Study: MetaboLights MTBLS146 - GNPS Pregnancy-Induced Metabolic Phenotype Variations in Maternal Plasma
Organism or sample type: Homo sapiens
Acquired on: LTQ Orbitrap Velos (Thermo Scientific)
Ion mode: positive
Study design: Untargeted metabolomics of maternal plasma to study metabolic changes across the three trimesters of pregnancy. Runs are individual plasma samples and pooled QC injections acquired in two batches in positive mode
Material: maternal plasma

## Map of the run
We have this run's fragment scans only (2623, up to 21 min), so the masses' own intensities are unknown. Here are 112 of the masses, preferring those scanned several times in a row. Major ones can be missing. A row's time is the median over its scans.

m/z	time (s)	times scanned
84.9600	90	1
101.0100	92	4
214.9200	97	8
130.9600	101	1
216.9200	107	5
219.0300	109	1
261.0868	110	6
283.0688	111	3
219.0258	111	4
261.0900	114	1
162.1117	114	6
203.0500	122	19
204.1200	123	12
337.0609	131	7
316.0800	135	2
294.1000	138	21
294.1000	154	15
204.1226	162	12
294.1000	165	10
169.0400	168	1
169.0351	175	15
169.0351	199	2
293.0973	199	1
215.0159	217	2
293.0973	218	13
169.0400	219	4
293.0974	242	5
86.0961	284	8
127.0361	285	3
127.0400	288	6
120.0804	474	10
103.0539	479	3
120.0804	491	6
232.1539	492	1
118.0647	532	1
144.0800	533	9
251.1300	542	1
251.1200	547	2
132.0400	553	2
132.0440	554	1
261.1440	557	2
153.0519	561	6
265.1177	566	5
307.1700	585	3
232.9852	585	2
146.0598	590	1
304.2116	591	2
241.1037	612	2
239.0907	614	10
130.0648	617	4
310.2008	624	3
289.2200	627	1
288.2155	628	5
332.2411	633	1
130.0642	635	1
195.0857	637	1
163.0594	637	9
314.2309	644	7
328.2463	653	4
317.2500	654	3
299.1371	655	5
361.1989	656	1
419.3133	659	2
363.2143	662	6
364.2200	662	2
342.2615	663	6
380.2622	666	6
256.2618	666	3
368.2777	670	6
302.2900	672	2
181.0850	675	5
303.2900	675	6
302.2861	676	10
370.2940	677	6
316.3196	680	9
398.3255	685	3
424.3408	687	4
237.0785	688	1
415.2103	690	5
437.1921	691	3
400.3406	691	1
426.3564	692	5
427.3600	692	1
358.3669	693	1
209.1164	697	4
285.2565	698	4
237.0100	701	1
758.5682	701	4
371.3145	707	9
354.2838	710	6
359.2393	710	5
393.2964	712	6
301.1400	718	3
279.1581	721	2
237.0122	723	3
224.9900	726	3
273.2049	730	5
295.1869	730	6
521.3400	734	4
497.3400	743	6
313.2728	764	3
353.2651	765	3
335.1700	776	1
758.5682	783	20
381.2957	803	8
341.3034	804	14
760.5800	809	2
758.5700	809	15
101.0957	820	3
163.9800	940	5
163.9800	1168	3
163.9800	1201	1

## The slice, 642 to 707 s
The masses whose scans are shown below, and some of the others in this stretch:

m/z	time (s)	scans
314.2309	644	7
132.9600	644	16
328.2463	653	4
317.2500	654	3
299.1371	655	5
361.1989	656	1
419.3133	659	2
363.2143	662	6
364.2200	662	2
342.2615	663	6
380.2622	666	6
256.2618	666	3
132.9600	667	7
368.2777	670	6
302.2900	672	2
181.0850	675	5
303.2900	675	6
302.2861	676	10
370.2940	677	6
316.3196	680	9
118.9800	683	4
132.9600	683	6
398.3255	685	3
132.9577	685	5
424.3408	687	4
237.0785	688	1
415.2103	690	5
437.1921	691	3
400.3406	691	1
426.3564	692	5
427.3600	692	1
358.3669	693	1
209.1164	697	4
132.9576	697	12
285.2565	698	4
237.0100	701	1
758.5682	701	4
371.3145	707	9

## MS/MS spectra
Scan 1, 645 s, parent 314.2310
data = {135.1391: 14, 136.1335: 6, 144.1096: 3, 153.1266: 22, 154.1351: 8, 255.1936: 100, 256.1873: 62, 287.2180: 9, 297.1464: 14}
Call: Ion formula probably C17H32NO4+. This scan alone may not settle the call. Estimated probability 0.64.
Peak formulas, by exact mass:
- 153.1266 = C10H17O+
- 255.1936 = C15H27O3+ loss of C2H5NO

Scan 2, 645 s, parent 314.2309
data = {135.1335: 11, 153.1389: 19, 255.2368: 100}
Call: Ion formula probably C17H32NO4+. This scan alone may not settle the call. Some main peaks are unassigned, so the spectrum may be mixed.

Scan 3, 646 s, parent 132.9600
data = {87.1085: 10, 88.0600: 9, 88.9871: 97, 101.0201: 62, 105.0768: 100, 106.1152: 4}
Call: Reads as inorganic or metal-containing ion. This scan alone may not settle the call. Estimated probability 0.78.

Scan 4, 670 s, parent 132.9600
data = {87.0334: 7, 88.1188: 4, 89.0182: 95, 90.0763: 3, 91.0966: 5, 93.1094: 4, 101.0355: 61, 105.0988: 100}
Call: Reads as inorganic or metal-containing ion. This scan alone may not settle the call. Estimated probability 0.78.

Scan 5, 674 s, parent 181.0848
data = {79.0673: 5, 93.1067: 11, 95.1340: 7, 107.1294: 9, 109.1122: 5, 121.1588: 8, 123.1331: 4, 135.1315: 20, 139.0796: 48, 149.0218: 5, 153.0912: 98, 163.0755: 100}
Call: Ion formula probably C10H13O3+. This scan alone may not settle the call. Estimated probability 0.65.
Peak formulas, by exact mass:
- 153.0912 = C9H13O2+ loss of CO
- 163.0755 = C10H11O2+ loss of H2O

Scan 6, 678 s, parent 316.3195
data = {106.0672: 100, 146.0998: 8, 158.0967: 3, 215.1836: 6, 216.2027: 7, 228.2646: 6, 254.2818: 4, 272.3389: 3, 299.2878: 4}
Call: Ion formula probably C19H42NO2+. This scan alone may not settle the call. Some main peaks are unassigned, so the spectrum may be mixed.

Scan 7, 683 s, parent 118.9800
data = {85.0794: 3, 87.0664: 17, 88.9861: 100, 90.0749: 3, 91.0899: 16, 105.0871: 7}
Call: Reads as inorganic or metal-containing ion. This scan alone may not settle the call. Estimated probability 0.78.

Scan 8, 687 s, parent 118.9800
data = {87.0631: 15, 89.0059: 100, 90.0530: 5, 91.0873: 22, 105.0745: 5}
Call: Reads as inorganic or metal-containing ion. This scan alone may not settle the call. Estimated probability 0.78.

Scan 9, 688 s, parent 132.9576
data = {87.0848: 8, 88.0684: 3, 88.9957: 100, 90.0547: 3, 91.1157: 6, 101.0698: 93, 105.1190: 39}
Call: Reads as inorganic or metal-containing ion. This scan alone may not settle the call. Estimated probability 0.77.

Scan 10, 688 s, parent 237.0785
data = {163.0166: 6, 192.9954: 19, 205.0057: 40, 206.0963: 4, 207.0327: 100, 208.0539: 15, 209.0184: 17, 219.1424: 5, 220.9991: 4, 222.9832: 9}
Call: Reads as siloxane background ion. This scan alone may not settle the call. Estimated probability 0.93.

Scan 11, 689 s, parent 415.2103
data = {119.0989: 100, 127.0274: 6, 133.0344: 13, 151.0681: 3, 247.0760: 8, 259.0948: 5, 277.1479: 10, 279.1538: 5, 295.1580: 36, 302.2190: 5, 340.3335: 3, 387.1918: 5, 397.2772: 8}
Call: Ion formula probably C24H31O6+. This scan alone may not settle the call. Some main peaks are unassigned, so the spectrum may be mixed.

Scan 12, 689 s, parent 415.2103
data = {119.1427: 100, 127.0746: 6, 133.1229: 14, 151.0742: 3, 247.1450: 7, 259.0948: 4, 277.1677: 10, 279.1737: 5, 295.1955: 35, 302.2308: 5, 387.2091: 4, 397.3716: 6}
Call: Ion formula probably C24H31O6+. This scan alone may not settle the call. Some main peaks are unassigned, so the spectrum may be mixed.

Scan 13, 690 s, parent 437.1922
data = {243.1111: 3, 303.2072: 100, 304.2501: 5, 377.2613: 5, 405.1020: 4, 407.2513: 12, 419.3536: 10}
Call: Ion formula probably C24H30NaO6+. This ion alone may not settle the call. Estimated probability 0.77.

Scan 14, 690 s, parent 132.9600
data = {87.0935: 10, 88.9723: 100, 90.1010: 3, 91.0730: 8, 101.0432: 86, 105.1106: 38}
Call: Reads as inorganic or metal-containing ion. This scan alone may not settle the call. Estimated probability 0.78.

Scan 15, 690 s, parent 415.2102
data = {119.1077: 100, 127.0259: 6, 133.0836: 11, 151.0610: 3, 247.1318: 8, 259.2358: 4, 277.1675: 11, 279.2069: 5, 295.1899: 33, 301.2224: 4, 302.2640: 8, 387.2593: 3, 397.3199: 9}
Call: Ion formula probably C24H31O6+. This scan alone may not settle the call. Estimated probability 0.78.
Peak formulas, by exact mass:
- 119.1077 = C6H15O2+
- 247.1318 = C15H19O3+
- 295.1899 = C17H27O4+

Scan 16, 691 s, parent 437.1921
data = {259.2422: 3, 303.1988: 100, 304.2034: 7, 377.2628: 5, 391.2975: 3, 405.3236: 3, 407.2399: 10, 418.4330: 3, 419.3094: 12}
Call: Ion formula probably C24H30NaO6+. This ion alone may not settle the call. Some main peaks are unassigned, so the spectrum may be mixed.

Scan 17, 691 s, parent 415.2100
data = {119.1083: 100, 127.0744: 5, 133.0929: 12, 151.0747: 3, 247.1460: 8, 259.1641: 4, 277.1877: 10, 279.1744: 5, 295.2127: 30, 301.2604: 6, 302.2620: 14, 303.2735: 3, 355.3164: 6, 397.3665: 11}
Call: Ion formula probably C24H31O6+. This scan alone may not settle the call. Some main peaks are unassigned, so the spectrum may be mixed.

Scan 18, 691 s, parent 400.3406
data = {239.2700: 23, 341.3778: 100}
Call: Ion formula probably C23H46NO4+. This scan alone may not settle the call. Some main peaks are unassigned, so the spectrum may be mixed.

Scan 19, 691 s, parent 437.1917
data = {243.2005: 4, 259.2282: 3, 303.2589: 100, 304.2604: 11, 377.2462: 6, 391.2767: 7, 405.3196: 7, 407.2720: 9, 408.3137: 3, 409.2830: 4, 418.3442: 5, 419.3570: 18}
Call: Ion formula probably C24H30NaO6+. This ion alone may not settle the call. Some main peaks are unassigned, so the spectrum may be mixed.

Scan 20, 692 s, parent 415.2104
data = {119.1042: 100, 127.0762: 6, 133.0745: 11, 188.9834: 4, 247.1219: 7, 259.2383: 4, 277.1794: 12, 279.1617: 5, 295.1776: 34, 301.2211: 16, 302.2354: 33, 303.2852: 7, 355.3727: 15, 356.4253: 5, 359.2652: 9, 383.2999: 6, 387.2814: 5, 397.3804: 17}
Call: Ion formula probably C24H31O6+. This scan alone may not settle the call. Some main peaks are unassigned, so the spectrum may be mixed.

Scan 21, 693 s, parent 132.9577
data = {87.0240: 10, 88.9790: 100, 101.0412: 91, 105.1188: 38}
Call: Reads as inorganic or metal-containing ion. This scan alone may not settle the call. Estimated probability 0.75.

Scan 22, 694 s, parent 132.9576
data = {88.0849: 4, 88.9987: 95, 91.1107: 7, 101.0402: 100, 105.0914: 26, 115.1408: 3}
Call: Reads as inorganic or metal-containing ion. This scan alone may not settle the call. Estimated probability 0.74.

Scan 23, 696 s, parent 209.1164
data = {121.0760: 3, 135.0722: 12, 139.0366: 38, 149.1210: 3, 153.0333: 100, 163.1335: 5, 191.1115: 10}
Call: Composition C12H17O3+; not identified further. This scan alone may not settle the call. Some main peaks are unassigned, so the spectrum may be mixed.

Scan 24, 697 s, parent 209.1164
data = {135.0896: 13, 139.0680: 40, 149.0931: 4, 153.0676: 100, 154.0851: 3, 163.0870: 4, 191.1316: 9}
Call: Composition C12H17O3+; not identified further. This scan alone may not settle the call. Some main peaks are unassigned, so the spectrum may be mixed.

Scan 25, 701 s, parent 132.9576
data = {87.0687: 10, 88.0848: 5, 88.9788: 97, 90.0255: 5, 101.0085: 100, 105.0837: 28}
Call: Reads as inorganic or metal-containing ion. This scan alone may not settle the call. Estimated probability 0.67.

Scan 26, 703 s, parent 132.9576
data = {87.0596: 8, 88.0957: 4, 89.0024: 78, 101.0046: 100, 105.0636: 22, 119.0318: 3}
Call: Reads as inorganic or metal-containing ion. This scan alone may not settle the call. Estimated probability 0.76.

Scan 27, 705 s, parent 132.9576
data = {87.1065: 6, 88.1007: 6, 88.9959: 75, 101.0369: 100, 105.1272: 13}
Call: Reads as inorganic or metal-containing ion. This scan alone may not settle the call. Estimated probability 0.69.

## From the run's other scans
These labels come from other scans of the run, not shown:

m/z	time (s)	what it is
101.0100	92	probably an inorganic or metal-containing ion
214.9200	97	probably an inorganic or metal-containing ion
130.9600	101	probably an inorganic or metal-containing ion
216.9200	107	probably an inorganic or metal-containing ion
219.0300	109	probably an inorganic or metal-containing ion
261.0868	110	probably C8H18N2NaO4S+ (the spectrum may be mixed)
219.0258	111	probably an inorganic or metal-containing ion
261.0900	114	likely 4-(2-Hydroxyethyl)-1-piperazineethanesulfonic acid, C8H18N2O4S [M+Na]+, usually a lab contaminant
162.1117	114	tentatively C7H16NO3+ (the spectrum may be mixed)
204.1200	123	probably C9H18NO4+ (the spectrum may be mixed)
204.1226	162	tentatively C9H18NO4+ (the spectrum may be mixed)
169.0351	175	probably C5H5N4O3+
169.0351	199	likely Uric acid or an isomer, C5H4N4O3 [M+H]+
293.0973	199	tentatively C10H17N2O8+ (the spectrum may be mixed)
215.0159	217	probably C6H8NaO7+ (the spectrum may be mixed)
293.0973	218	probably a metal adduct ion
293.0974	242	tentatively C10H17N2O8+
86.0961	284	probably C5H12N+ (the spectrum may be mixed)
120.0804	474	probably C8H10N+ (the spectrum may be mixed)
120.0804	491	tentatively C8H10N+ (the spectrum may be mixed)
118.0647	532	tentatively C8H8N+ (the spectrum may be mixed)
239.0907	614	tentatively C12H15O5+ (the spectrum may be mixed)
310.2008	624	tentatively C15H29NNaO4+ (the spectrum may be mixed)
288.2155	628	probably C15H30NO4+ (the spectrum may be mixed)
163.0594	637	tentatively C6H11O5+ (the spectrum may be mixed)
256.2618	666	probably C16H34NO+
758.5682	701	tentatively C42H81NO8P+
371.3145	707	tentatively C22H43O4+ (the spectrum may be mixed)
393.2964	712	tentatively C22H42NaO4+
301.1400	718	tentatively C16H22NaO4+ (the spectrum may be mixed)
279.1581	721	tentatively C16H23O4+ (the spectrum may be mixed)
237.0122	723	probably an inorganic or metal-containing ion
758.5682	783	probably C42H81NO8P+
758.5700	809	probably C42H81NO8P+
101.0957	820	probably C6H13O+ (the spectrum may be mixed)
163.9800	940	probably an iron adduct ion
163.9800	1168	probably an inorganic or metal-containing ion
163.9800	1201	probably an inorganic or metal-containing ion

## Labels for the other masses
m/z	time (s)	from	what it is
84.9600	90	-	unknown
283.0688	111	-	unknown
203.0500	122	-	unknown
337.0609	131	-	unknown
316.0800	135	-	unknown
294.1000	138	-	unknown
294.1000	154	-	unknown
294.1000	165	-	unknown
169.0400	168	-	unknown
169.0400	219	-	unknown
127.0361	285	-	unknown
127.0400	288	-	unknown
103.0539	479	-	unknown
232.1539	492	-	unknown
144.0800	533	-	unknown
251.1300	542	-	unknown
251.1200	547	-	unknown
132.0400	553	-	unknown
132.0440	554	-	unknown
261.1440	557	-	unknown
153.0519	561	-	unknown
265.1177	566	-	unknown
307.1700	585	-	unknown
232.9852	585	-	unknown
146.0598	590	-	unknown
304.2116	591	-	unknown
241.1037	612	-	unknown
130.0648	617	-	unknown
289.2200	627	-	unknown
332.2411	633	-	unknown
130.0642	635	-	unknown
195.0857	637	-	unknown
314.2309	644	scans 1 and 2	tentatively C17H32NO4+
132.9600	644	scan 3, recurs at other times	probably an inorganic or metal-containing ion (perhaps background, or a peak's tail)
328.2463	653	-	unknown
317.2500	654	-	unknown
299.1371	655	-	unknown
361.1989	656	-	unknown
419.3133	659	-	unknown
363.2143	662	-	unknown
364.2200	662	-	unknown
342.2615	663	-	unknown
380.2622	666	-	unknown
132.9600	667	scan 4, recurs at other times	probably an inorganic or metal-containing ion (perhaps background, or a peak's tail)
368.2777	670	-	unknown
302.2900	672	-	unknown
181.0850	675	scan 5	tentatively C10H13O3+
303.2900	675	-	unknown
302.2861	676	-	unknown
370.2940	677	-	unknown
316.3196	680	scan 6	tentatively C19H42NO2+ (the spectrum may be mixed)
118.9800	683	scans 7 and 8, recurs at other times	probably an inorganic or metal-containing ion (perhaps background, or a peak's tail)
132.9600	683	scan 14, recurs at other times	probably an inorganic or metal-containing ion (perhaps background, or a peak's tail)
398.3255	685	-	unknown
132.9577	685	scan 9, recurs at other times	probably an inorganic or metal-containing ion (perhaps background, or a peak's tail)
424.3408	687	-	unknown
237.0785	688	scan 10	probably a siloxane background ion
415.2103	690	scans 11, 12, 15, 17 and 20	tentatively C24H31O6+ (the spectrum may be mixed)
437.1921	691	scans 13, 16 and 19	tentatively C24H30NaO6+
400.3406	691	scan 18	tentatively C23H46NO4+ (the spectrum may be mixed)
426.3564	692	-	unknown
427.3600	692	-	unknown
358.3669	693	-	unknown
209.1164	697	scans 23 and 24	probably C12H17O3+ (the spectrum may be mixed)
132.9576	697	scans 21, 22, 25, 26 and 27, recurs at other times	probably an inorganic or metal-containing ion (perhaps background, or a peak's tail)
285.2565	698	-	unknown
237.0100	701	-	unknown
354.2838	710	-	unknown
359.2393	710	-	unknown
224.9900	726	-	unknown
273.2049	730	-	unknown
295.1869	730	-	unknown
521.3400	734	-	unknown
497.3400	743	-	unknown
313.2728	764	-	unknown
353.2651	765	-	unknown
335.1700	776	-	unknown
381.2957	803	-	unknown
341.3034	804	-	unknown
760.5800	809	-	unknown